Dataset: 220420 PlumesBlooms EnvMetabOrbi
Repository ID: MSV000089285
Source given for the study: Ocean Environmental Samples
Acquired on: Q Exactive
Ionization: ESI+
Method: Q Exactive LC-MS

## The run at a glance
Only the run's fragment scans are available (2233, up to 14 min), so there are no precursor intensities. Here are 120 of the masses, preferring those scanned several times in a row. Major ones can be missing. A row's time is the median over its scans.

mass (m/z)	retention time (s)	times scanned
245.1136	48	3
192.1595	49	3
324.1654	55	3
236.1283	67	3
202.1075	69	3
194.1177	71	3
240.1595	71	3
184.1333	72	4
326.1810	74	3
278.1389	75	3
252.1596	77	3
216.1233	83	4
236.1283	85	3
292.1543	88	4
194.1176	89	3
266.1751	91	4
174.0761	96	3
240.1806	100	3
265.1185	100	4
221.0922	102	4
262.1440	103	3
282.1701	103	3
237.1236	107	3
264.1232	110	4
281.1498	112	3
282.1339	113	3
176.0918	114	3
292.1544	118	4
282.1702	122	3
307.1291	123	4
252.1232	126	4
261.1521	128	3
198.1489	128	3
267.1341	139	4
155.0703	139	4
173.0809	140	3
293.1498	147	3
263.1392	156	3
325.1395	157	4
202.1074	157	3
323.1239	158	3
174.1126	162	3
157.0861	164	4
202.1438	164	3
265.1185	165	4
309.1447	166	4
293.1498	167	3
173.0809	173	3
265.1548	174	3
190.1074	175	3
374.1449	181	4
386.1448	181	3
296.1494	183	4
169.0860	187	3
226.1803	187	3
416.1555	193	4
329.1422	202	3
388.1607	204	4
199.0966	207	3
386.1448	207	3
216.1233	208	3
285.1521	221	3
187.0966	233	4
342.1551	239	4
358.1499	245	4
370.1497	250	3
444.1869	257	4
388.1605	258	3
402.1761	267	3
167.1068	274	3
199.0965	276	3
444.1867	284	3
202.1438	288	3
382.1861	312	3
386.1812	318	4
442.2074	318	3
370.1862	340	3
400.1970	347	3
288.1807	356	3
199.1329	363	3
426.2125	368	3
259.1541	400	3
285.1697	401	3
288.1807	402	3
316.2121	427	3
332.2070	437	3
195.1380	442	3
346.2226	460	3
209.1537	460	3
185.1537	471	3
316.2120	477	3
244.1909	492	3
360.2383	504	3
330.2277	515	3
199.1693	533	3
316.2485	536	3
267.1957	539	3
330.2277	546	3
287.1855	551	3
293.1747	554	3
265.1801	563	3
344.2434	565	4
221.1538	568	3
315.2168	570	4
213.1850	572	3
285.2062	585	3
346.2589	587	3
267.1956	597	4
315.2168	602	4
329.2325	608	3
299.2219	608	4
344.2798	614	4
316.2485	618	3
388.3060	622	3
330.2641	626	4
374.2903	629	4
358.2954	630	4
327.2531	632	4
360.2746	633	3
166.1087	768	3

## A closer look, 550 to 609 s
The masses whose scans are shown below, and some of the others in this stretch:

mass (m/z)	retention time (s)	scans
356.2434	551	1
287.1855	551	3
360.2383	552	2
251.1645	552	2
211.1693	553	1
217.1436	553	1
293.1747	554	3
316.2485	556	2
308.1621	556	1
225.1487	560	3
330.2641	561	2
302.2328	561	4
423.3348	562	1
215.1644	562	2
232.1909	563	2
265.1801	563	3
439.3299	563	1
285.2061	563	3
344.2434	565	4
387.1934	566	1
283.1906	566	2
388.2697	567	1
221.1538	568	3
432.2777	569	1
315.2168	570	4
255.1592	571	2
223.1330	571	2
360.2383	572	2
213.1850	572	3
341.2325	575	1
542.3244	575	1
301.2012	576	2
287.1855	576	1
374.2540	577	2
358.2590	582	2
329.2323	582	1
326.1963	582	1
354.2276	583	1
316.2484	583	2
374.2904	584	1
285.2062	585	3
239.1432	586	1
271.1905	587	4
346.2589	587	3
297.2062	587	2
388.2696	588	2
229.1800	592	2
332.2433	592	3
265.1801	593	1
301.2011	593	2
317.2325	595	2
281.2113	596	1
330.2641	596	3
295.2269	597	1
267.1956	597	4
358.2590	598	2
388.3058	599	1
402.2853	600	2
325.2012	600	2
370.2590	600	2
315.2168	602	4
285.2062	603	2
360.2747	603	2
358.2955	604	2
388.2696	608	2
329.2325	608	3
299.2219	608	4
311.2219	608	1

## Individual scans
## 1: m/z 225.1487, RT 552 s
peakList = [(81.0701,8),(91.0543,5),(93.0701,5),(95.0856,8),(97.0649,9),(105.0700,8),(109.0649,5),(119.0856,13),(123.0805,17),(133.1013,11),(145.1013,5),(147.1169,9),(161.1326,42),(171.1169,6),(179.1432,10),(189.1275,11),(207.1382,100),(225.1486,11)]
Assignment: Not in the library, but it fragments like 9a-hydroxy-3,4a,5-trimethyl-5,6,7,8,8a,9-hexahydro-4H-benzo[f][1]benzofuran-2-one (CC1=C2CC3(C)C(C)CCCC3CC2(O)OC1=O) offset by -26.0157 = -C2H2. 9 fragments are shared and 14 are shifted. Likely C13H20O3, observed as [M+H]+. The link is tentative.
Assigned peaks:
- 81.0701: C6H9+ (C7H12O3 lost)
- 91.0543: C7H7+ (C6H14O3 lost)
- 93.0701: C7H9+ (C6H12O3 lost)
- 95.0856: C7H11+ (C6H10O3 lost)
- 97.0649: C6H9O+ (C7H12O2 lost)
- 105.0700: C8H9+ (C5H12O3 lost)
- 109.0649: C7H9O+ (C6H12O2 lost)
- 119.0856: C9H11+ (C4H10O3 lost)
- 123.0805: C8H11O+ (C5H10O2 lost)
- 133.1013: C10H13+ (C3H8O3 lost)
- 145.1013: C11H13+
- 147.1169: C11H15+ (C2H6O3 lost)
- 161.1326: C12H17+ (CH2O2 + H2O lost)
- 171.1169: C13H15+ (3 H2O lost)
- 179.1432: C12H19O+ (CH2O2 lost)
- 189.1275: C13H17O+ (2 H2O lost)
- 207.1382: C13H19O2+ (H2O lost)
- 225.1486: C13H21O3+ precursor

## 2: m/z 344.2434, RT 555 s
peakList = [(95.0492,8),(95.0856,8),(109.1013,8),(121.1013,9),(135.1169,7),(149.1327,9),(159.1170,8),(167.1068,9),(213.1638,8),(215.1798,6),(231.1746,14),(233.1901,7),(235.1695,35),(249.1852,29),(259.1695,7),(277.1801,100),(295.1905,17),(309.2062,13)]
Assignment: Composition C18H34NO5+; not identified further. (p = 1.00).
Assigned peaks:
- 95.0492: C6H7O+
- 95.0856: C7H11+
- 109.1013: C8H13+
- 121.1013: C9H13+
- 135.1169: C10H15+
- 149.1327: C11H17+ (C7H17NO5 lost)
- 159.1170: C12H15+
- 167.1068: C10H15O2+ (C8H19NO3 lost)
- 213.1638: C16H21+
- 215.1798: C16H23+
- 231.1746: C16H23O+
- 233.1901: C16H25O+
- 235.1695: C15H23O2+
- 249.1852: C16H25O2+
- 259.1695: C17H23O2+
- 277.1801: C17H25O3+
- 295.1905: C17H27O4+
- 309.2062: C18H29O4+ (H2O + NH3 lost)

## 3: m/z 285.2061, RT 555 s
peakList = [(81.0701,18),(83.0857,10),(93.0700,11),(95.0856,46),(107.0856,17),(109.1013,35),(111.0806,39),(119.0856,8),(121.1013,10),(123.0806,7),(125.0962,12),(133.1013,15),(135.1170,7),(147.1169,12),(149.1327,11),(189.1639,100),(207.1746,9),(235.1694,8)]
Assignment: Ion C16H29O4+, likely [M+H]+ of C16H28O4; structure open. (p = 0.84).
Assigned peaks:
- 81.0701: C6H9+
- 83.0857: C6H11+
- 93.0700: C7H9+ (C9H20O4 lost)
- 95.0856: C7H11+ (C9H18O4 lost)
- 107.0856: C8H11+ (C8H18O4 lost)
- 109.1013: C8H13+ (C8H16O4 lost)
- 111.0806: C7H11O+ (C9H18O3 lost)
- 119.0856: C9H11+
- 121.1013: C9H13+ (C7H16O4 lost)
- 123.0806: C8H11O+ (C8H18O3 lost)
- 125.0962: C8H13O+ (C8H16O3 lost)
- 133.1013: C10H13+
- 135.1170: C10H15+ (C6H14O4 lost)
- 147.1169: C11H15+
- 149.1327: C11H17+ (C5H12O4 lost)
- 189.1639: C14H21+
- 207.1746: C14H23O+ (C2H6O3 lost)
- 235.1694: C15H23O2+

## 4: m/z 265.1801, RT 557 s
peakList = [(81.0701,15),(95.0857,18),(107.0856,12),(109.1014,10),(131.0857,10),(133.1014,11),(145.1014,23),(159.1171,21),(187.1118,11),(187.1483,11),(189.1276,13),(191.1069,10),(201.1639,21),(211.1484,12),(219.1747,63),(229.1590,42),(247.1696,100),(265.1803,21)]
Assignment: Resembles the [M+H]+ spectrum of Damsin (C=C1C(=O)OC2C1CCC(C)C1CCC(=O)C12C, m/z 249.1485); the precursor differs by +CH4. (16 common, 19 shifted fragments) That gives C16H24O3 ([M+H]+). The scaffold is a hypothesis.
Assigned peaks:
- 81.0701: C6H9+ (C10H16O3 lost)
- 95.0857: C7H11+ (C9H14O3 lost)
- 107.0856: C8H11+ (C8H14O3 lost)
- 109.1014: C8H13+ (C8H12O3 lost)
- 131.0857: C10H11+ (C6H14O3 lost)
- 133.1014: C10H13+ (C6H12O3 lost)
- 145.1014: C11H13+ (C5H12O3 lost)
- 159.1171: C12H15+ (C4H10O3 lost)
- 187.1118: C13H15O+
- 187.1483: C14H19+ (C2H6O3 lost)
- 189.1276: C13H17O+ (C3H8O2 lost)
- 191.1069: C12H15O2+ (C4H10O lost)
- 201.1639: C15H21+ (CH2O2 + H2O lost)
- 211.1484: C16H19+ (3 H2O lost)
- 219.1747: C15H23O+ (CH2O2 lost)
- 229.1590: C16H21O+ (2 H2O lost)
- 247.1696: C16H23O2+ (H2O lost)
- 265.1803: C16H25O3+ precursor

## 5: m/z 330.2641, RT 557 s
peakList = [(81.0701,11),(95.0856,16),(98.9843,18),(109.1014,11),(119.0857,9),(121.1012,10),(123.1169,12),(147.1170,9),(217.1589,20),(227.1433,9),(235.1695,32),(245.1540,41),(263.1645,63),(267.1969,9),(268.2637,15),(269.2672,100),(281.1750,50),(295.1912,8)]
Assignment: Best ion formula, uncertain: C18H36NO4+. Much of the strong signal is not assigned to this ion.

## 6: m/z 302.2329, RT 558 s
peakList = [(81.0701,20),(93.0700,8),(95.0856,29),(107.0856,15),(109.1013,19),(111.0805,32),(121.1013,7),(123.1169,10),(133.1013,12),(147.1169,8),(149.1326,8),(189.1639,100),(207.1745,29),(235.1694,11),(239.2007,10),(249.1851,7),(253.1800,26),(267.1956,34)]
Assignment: Composition C16H32NO4+; not identified further. (p = 1.00).
Assigned peaks:
- 81.0701: C6H9+
- 93.0700: C7H9+
- 95.0856: C7H11+
- 107.0856: C8H11+
- 109.1013: C8H13+ (C8H19NO4 lost)
- 111.0805: C7H11O+ (C9H21NO3 lost)
- 121.1013: C9H13+
- 123.1169: C9H15+ (C7H17NO4 lost)
- 133.1013: C10H13+
- 147.1169: C11H15+
- 149.1326: C11H17+
- 189.1639: C14H21+
- 207.1745: C14H23O+
- 235.1694: C15H23O2+
- 239.2007: C15H27O2+ (CH5NO2 lost)
- 249.1851: C16H25O2+ (2 H2O + NH3 lost)
- 253.1800: C15H25O3+
- 267.1956: C16H27O3+ (H2O + NH3 lost)

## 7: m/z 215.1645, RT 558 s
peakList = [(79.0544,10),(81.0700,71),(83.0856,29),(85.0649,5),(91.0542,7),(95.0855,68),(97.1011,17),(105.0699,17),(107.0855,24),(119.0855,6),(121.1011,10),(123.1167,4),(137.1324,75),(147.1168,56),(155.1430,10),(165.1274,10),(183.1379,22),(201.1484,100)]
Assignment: Ion C12H23O3+, likely [M+H]+ of C12H22O3; structure open. (p = 1.00).
Assigned peaks:
- 79.0544: C6H7+
- 81.0700: C6H9+ (C6H14O3 lost)
- 83.0856: C6H11+ (C6H12O3 lost)
- 85.0649: C5H9O+ (C7H14O2 lost)
- 91.0542: C7H7+
- 95.0855: C7H11+ (C5H12O3 lost)
- 97.1011: C7H13+ (C5H10O3 lost)
- 105.0699: C8H9+
- 107.0855: C8H11+
- 119.0855: C9H11+
- 121.1011: C9H13+
- 137.1324: C10H17+ (C2H6O3 lost)
- 147.1168: C11H15+
- 155.1430: C10H19O+ (C2H4O2 lost)
- 165.1274: C11H17O+
- 183.1379: C11H19O2+ (CH4O lost)
- 201.1484: C11H21O3+ (CH2 lost)

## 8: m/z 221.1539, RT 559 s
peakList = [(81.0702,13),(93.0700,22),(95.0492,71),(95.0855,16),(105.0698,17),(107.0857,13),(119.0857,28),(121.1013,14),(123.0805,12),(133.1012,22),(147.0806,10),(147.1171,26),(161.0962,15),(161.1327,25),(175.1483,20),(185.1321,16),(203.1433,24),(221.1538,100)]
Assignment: Composition C14H21O2+; not identified further. (p = 1.00).
Assigned peaks:
- 81.0702: C6H9+ (C8H12O2 lost)
- 93.0700: C7H9+ (C7H12O2 lost)
- 95.0492: C6H7O+ (C8H14O lost)
- 95.0855: C7H11+ (C7H10O2 lost)
- 105.0698: C8H9+ (C6H12O2 lost)
- 107.0857: C8H11+ (C6H10O2 lost)
- 119.0857: C9H11+ (C5H10O2 lost)
- 121.1013: C9H13+ (C5H8O2 lost)
- 123.0805: C8H11O+ (C6H10O lost)
- 133.1012: C10H13+ (C4H8O2 lost)
- 147.0806: C10H11O+ (C4H10O lost)
- 147.1171: C11H15+ (C3H6O2 lost)
- 161.0962: C11H13O+ (C3H8O lost)
- 161.1327: C12H17+ (C2H4O2 lost)
- 175.1483: C13H19+ (CH2O2 lost)
- 185.1321: C14H17+ (2 H2O lost)
- 203.1433: C14H19O+ (H2O lost)
- 221.1538: C14H21O2+ precursor

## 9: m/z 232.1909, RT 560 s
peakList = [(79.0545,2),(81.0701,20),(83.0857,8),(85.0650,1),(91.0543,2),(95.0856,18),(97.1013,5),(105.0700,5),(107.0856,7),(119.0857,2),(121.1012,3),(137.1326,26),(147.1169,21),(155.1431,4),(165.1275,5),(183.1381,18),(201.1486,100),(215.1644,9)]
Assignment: Elutes with scan 7, and the two masses fit one molecule, C12H22O3, as [M+H]+ there and [M+NH4]+ here. That would make the ion C12H26NO3+.
Assigned peaks:
- 81.0701: C6H9+
- 83.0857: C6H11+ (C6H15NO3 lost)
- 95.0856: C7H11+
- 97.1013: C7H13+ (C5H13NO3 lost)
- 105.0700: C8H9+
- 107.0856: C8H11+
- 137.1326: C10H17+
- 147.1169: C11H15+
- 155.1431: C10H19O+ (C2H7NO2 lost)
- 165.1275: C11H17O+
- 183.1381: C11H19O2+
- 201.1486: C11H21O3+ (CH5N lost)
- 215.1644: C12H23O3+ (NH3 lost)

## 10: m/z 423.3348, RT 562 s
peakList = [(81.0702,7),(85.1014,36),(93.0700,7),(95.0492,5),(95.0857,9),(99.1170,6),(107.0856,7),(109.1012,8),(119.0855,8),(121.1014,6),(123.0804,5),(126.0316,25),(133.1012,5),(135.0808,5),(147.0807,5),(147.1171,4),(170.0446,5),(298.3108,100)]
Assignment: By mass alone: 133.1012 C10H13+, 123.0804 C8H11O+, 121.1014 C9H13+, 119.0855 C9H11+, 109.1012 C8H13+, 107.0856 C8H11+, 99.1170 C7H15+, 95.0857 C7H11+, 93.0700 C7H9+, 85.1014 C6H13+, 81.0702 C6H9+.

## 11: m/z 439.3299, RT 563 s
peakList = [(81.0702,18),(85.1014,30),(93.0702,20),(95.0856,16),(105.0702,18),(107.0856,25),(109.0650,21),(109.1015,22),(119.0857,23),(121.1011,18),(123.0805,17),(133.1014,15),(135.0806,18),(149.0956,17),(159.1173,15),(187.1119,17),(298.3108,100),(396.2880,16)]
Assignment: Neutral losses: C2H8NO4P to 298.3108. By mass alone: 159.1173 C12H15+, 135.0806 C9H11O+, 133.1014 C10H13+, 123.0805 C8H11O+, 121.1011 C9H13+, 119.0857 C9H11+, 109.1015 C8H13+, 109.0650 C7H9O+, 107.0856 C8H11+, 105.0702 C8H9+, 95.0856 C7H11+, 93.0702 C7H9+, 85.1014 C6H13+, 81.0702 C6H9+.

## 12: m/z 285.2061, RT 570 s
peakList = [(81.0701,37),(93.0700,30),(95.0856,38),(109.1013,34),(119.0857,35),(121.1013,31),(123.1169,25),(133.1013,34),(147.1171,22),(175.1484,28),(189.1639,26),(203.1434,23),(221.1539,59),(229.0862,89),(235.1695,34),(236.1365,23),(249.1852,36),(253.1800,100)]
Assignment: Ion C16H29O4+, likely [M+H]+ of C16H28O4; structure open. (p = 0.88).
Assigned peaks:
- 81.0701: C6H9+
- 93.0700: C7H9+ (C9H20O4 lost)
- 95.0856: C7H11+ (C9H18O4 lost)
- 109.1013: C8H13+ (C8H16O4 lost)
- 119.0857: C9H11+
- 121.1013: C9H13+ (C7H16O4 lost)
- 123.1169: C9H15+ (C7H14O4 lost)
- 133.1013: C10H13+
- 147.1171: C11H15+
- 175.1484: C13H19+
- 189.1639: C14H21+
- 203.1434: C14H19O+
- 221.1539: C14H21O2+
- 235.1695: C15H23O2+
- 249.1852: C16H25O2+ (2 H2O lost)
- 253.1800: C15H25O3+ (CH4O lost)

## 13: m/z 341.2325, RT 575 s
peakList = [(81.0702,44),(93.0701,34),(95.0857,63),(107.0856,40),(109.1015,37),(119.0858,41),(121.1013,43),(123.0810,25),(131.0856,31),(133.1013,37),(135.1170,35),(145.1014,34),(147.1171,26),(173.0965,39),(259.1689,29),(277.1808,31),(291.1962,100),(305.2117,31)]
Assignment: Best ion formula, uncertain: C19H33O5+. (p = 0.87).
Assigned peaks:
- 81.0702: C6H9+
- 93.0701: C7H9+
- 95.0857: C7H11+
- 107.0856: C8H11+
- 109.1015: C8H13+
- 119.0858: C9H11+
- 121.1013: C9H13+
- 123.0810: C8H11O+
- 131.0856: C10H11+
- 133.1013: C10H13+
- 135.1170: C10H15+
- 145.1014: C11H13+
- 147.1171: C11H15+ (C8H18O5 lost)
- 173.0965: C12H13O+
- 259.1689: C17H23O2+
- 277.1808: C17H25O3+
- 291.1962: C18H27O3+
- 305.2117: C19H29O3+ (2 H2O lost)

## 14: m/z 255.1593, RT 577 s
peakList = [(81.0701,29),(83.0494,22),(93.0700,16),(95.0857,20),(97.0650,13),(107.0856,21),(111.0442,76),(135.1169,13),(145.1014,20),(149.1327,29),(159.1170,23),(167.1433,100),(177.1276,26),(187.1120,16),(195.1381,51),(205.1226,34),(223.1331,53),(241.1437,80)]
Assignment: Ion C14H23O4+, likely [M+H]+ of C14H22O4; structure open. (p = 0.81).
Assigned peaks:
- 81.0701: C6H9+ (C8H14O4 lost)
- 83.0494: C5H7O+ (C9H16O3 lost)
- 93.0700: C7H9+ (C7H14O4 lost)
- 95.0857: C7H11+ (C7H12O4 lost)
- 97.0650: C6H9O+ (C8H14O3 lost)
- 107.0856: C8H11+ (C6H12O4 lost)
- 111.0442: C6H7O2+ (C8H16O2 lost)
- 135.1169: C10H15+ (C4H8O4 lost)
- 145.1014: C11H13+
- 149.1327: C11H17+ (C3H6O4 lost)
- 159.1170: C12H15+
- 167.1433: C11H19O+ (C3H4O3 lost)
- 177.1276: C12H17O+ (C2H6O3 lost)
- 187.1120: C13H15O+
- 195.1381: C12H19O2+ (C2H4O2 lost)
- 205.1226: C13H17O2+
- 223.1331: C13H19O3+ (CH4O lost)
- 241.1437: C13H21O4+ (CH2 lost)

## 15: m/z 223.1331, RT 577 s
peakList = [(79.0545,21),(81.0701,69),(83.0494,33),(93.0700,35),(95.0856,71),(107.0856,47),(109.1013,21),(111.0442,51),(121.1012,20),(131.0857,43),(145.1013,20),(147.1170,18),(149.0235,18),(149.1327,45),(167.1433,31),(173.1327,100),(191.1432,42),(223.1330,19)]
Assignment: Composition C13H19O3+; not identified further. (p = 1.00).
Assigned peaks:
- 79.0545: C6H7+ (C7H12O3 lost)
- 81.0701: C6H9+ (C7H10O3 lost)
- 83.0494: C5H7O+ (C8H12O2 lost)
- 93.0700: C7H9+ (C6H10O3 lost)
- 95.0856: C7H11+ (C6H8O3 lost)
- 107.0856: C8H11+ (C5H8O3 lost)
- 109.1013: C8H13+ (C5H6O3 lost)
- 111.0442: C6H7O2+ (C7H12O lost)
- 121.1012: C9H13+ (C4H6O3 lost)
- 131.0857: C10H11+ (C3H8O3 lost)
- 145.1013: C11H13+ (C2H6O3 lost)
- 147.1170: C11H15+ (C2H4O3 lost)
- 149.1327: C11H17+ (C2H2O3 lost)
- 167.1433: C11H19O+ (C2O2 lost)
- 223.1330: C13H19O3+ precursor

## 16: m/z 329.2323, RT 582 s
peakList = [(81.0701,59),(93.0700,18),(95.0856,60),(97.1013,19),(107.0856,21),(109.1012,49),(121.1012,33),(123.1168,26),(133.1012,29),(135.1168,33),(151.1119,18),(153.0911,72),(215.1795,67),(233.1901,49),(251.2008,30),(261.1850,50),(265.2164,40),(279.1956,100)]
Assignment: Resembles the [M+H]+ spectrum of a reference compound (O=C(O)CCCCCCCCCCC(=O)CCCCC(=O)O, m/z 315.2166); the precursor differs by +CH2. 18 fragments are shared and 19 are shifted. Likely C18H32O5, observed as [M+H]+. The formula is firmer than the structure.
Assigned peaks:
- 81.0701: C6H9+
- 93.0700: C7H9+
- 95.0856: C7H11+
- 97.1013: C7H13+
- 107.0856: C8H11+
- 109.1012: C8H13+
- 121.1012: C9H13+
- 123.1168: C9H15+
- 133.1012: C10H13+
- 135.1168: C10H15+ (C8H18O5 lost)
- 151.1119: C10H15O+ (C8H18O4 lost)
- 215.1795: C16H23+
- 233.1901: C16H25O+
- 251.2008: C16H27O2+ (C2H6O3 lost)
- 261.1850: C17H25O2+
- 265.2164: C17H29O2+ (CH2O2 + H2O lost)
- 279.1956: C17H27O3+

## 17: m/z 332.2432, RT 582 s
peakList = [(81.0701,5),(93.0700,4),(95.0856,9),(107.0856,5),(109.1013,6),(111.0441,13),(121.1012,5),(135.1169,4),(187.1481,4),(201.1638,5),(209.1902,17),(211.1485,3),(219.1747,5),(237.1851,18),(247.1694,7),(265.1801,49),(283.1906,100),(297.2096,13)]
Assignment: Ion C17H34NO5+, likely [M+NH4]+ of C17H30O5; structure open. (p = 0.97).
Assigned peaks:
- 81.0701: C6H9+
- 95.0856: C7H11+
- 107.0856: C8H11+
- 109.1013: C8H13+
- 111.0441: C6H7O2+
- 121.1012: C9H13+
- 135.1169: C10H15+
- 187.1481: C14H19+
- 201.1638: C15H21+
- 209.1902: C14H25O+ (C3H9NO4 lost)
- 219.1747: C15H23O+
- 237.1851: C15H25O2+
- 247.1694: C16H23O2+
- 265.1801: C16H25O3+
- 283.1906: C16H27O4+

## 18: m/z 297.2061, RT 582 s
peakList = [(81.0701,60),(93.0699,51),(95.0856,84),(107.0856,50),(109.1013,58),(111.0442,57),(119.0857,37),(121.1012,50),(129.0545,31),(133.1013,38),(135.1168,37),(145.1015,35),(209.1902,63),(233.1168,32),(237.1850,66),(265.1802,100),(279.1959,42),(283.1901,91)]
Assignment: Composition C17H29O4+; not identified further. (p = 0.97).
Assigned peaks:
- 81.0701: C6H9+
- 93.0699: C7H9+
- 95.0856: C7H11+
- 107.0856: C8H11+ (C9H18O4 lost)
- 109.1013: C8H13+ (C9H16O4 lost)
- 111.0442: C6H7O2+ (C11H22O2 lost)
- 119.0857: C9H11+ (C8H18O4 lost)
- 121.1012: C9H13+ (C8H16O4 lost)
- 129.0545: C6H9O3+ (C11H20O lost)
- 133.1013: C10H13+ (C7H16O4 lost)
- 135.1168: C10H15+ (C7H14O4 lost)
- 145.1015: C11H13+
- 209.1902: C14H25O+ (C3H4O3 lost)
- 237.1850: C15H25O2+ (C2H4O2 lost)
- 265.1802: C16H25O3+ (CH4O lost)
- 279.1959: C17H27O3+ (H2O lost)
- 283.1901: C16H27O4+ (CH2 lost)

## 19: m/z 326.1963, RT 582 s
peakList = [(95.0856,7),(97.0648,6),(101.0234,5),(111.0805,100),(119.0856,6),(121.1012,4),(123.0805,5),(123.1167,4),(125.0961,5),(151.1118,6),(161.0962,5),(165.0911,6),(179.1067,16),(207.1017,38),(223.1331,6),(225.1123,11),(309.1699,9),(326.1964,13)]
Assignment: Best ion formula, uncertain: C17H28NO5+. (p = 0.88).
Assigned peaks:
- 95.0856: C7H11+
- 97.0648: C6H9O+
- 101.0234: C4H5O3+
- 111.0805: C7H11O+
- 119.0856: C9H11+
- 121.1012: C9H13+
- 123.0805: C8H11O+
- 123.1167: C9H15+
- 125.0961: C8H13O+
- 151.1118: C10H15O+ (C7H13NO4 lost)
- 161.0962: C11H13O+ (C6H15NO4 lost)
- 165.0911: C10H13O2+ (C7H15NO3 lost)
- 179.1067: C11H15O2+ (C6H13NO3 lost)
- 207.1017: C12H15O3+ (C5H13NO2 lost)
- 223.1331: C13H19O3+ (C4H9NO2 lost)
- 225.1123: C12H17O4+ (C5H11NO lost)
- 309.1699: C17H25O5+ (NH3 lost)
- 326.1964: C17H28NO5+ precursor

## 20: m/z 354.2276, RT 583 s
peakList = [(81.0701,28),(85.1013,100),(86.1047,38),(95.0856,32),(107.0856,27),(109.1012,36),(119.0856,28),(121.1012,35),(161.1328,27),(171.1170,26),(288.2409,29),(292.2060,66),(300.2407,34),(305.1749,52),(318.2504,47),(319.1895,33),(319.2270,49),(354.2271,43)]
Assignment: Ion C19H32NO5+, likely [M+NH4]+ of C19H28O5; structure open. (p = 0.98).
Assigned peaks:
- 81.0701: C6H9+
- 85.1013: C6H13+
- 95.0856: C7H11+
- 107.0856: C8H11+
- 109.1012: C8H13+
- 119.0856: C9H11+
- 121.1012: C9H13+
- 161.1328: C12H17+ (C7H15NO5 lost)
- 171.1170: C13H15+
- 305.1749: C18H25O4+
- 354.2271: C19H32NO5+ precursor

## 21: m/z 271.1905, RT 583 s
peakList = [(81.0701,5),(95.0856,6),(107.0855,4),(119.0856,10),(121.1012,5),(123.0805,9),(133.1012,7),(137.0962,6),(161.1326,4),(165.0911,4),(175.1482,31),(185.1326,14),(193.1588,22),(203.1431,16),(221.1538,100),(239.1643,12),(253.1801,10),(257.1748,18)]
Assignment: A weak lead: FA 14:2;O2 methyl ester, C15H26O4, [M+H]+. (p = 0.53).
Assigned peaks:
- 81.0701: C6H9+ (C9H18O4 lost)
- 95.0856: C7H11+ (C8H16O4 lost)
- 119.0856: C9H11+
- 121.1012: C9H13+ (C6H14O4 lost)
- 123.0805: C8H11O+ (C7H16O3 lost)
- 133.1012: C10H13+
- 137.0962: C9H13O+ (C6H14O3 lost)
- 175.1482: C13H19+
- 185.1326: C14H17+
- 193.1588: C13H21O+ (C2H6O3 lost)
- 203.1431: C14H19O+
- 221.1538: C14H21O2+
- 239.1643: C14H23O3+ (CH4O lost)
- 253.1801: C15H25O3+ (H2O lost)
- 257.1748: C14H25O4+ (CH2 lost)

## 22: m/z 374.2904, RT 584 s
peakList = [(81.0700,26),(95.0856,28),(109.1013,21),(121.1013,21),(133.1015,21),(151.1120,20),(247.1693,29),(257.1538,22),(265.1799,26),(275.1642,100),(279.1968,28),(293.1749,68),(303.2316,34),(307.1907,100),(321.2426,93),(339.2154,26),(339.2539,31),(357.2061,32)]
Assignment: Ion C20H40NO5+, likely [M+NH4]+ of C20H36O5; structure open. (p = 0.80).
Assigned peaks:
- 81.0700: C6H9+
- 95.0856: C7H11+
- 109.1013: C8H13+
- 121.1013: C9H13+
- 133.1015: C10H13+
- 151.1120: C10H15O+
- 303.2316: C20H31O2+
- 321.2426: C20H33O3+ (2 H2O + NH3 lost)
- 339.2539: C20H35O4+ (H2O + NH3 lost)

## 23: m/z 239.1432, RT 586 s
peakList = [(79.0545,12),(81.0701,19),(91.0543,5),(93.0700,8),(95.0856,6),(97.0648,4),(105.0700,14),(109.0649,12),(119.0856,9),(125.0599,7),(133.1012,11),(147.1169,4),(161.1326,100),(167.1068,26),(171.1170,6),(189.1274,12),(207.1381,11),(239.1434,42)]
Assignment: Best ion formula, uncertain: C17H19O+.

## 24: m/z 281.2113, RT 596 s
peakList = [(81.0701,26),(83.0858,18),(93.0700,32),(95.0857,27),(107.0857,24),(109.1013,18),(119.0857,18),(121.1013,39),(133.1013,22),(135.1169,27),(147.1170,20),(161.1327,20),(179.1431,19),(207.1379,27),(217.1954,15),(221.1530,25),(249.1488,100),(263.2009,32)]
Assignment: Composition C17H29O3+; not identified further. (p = 1.00).
Assigned peaks:
- 81.0701: C6H9+
- 83.0858: C6H11+ (C11H18O3 lost)
- 93.0700: C7H9+ (C10H20O3 lost)
- 95.0857: C7H11+ (C10H18O3 lost)
- 107.0857: C8H11+ (C9H18O3 lost)
- 109.1013: C8H13+ (C9H16O3 lost)
- 119.0857: C9H11+ (C8H18O3 lost)
- 121.1013: C9H13+ (C8H16O3 lost)
- 133.1013: C10H13+ (C7H16O3 lost)
- 135.1169: C10H15+ (C7H14O3 lost)
- 147.1170: C11H15+ (C6H14O3 lost)
- 161.1327: C12H17+ (C5H12O3 lost)
- 179.1431: C12H19O+ (C5H10O2 lost)
- 207.1379: C13H19O2+ (C4H10O lost)
- 217.1954: C16H25+ (CH2O2 + H2O lost)
- 221.1530: C14H21O2+ (C3H8O lost)
- 263.2009: C17H27O2+ (H2O lost)

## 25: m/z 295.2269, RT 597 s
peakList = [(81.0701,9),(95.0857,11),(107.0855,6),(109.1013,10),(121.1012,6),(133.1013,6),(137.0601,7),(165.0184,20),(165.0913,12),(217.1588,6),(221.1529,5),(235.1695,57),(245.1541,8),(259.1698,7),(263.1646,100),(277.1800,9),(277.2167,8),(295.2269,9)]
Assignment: Composition C18H31O3+; not identified further. Much of the strong signal is not assigned to this ion.

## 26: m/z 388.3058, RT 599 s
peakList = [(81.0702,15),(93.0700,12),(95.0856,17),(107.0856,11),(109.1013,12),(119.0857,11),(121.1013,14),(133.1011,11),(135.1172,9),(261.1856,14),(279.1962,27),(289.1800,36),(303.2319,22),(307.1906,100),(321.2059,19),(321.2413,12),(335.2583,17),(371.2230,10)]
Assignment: Best ion formula, uncertain: C21H42NO5+. This scan alone may not settle the call. Much of the strong signal is not assigned to this ion.

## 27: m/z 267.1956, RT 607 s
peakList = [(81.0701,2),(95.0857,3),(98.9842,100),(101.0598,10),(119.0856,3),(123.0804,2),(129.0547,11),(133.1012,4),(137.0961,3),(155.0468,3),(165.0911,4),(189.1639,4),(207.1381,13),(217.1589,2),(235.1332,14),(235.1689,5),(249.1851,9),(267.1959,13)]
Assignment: Composition C16H27O3+; not identified further. May be an in-source fragment. Much of the strong signal is not assigned to this ion.

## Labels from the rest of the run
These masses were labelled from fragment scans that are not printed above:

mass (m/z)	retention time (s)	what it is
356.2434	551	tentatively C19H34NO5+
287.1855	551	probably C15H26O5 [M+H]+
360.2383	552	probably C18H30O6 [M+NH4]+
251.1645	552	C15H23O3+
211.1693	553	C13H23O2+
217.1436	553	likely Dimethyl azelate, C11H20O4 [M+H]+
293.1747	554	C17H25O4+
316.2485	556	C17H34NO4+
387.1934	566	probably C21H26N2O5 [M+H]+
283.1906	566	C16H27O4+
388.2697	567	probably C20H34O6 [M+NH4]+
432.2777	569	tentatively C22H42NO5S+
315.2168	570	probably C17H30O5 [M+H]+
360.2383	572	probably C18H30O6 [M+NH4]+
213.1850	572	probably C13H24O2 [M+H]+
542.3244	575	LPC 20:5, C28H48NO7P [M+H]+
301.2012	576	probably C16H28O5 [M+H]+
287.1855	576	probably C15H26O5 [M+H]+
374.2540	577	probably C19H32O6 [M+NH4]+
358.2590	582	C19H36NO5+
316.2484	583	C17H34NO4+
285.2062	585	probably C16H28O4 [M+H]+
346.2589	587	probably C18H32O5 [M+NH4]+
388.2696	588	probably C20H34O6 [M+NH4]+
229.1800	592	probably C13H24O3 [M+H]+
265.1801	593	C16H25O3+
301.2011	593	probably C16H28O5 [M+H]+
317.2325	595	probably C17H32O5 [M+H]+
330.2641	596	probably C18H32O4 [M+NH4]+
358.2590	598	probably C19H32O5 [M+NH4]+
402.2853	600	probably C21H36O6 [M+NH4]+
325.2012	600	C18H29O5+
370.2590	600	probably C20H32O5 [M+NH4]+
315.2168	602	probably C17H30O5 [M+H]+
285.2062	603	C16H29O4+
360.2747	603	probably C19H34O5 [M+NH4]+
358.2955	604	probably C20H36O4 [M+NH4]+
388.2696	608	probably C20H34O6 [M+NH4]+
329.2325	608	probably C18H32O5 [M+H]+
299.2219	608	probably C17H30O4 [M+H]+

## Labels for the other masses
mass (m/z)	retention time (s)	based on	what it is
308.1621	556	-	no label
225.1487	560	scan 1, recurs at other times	probably C13H20O3 [M+H]+ (perhaps background, or a peak's tail)
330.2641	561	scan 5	tentatively C18H36NO4+ (the spectrum may be mixed)
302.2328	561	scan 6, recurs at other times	C16H32NO4+ (perhaps background, or a peak's tail)
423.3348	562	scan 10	no label
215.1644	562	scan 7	probably C12H22O3 [M+H]+
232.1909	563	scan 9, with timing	probably [M+NH4]+ of the molecule that gives 215.1644 (C12H22O3)
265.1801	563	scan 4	probably C16H24O3 [M+H]+
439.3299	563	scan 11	no label
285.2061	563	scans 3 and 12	probably C16H28O4 [M+H]+
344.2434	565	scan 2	C18H34NO5+
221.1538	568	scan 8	C14H21O2+
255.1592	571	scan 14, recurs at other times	probably C14H22O4 [M+H]+ (perhaps background, or a peak's tail)
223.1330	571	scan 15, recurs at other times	C13H19O3+ (perhaps background, or a peak's tail)
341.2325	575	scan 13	tentatively C19H33O5+
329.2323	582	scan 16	probably C18H32O5 [M+H]+
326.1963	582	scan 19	tentatively C17H28NO5+
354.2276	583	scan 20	probably C19H28O5 [M+NH4]+
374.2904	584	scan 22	probably C20H36O5 [M+NH4]+
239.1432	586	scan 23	tentatively C17H19O+
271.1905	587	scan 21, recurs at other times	tentatively FA 14:2;O2 methyl ester, C15H26O4 [M+H]+ (perhaps background, or a peak's tail)
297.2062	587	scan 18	C17H29O4+
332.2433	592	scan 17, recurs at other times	probably C17H30O5 [M+NH4]+ (perhaps background, or a peak's tail)
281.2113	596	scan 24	C17H29O3+
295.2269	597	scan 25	probably C18H31O3+ (the spectrum may be mixed)
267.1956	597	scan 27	probably C16H27O3+ (the spectrum may be mixed)
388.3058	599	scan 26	tentatively C21H42NO5+ (the spectrum may be mixed)
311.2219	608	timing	probably [M+H-H2O]+ of the molecule that gives 329.2325 (C18H32O5)

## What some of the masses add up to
- At 562 s, 2 masses probably come from one molecule, C12H22O3: 215.1644 [M+H]+ and 232.1909 [M+NH4]+.
- At 608 s, 2 masses probably come from one molecule, C18H32O5: 329.2325 [M+H]+ and 311.2219 [M+H-H2O]+.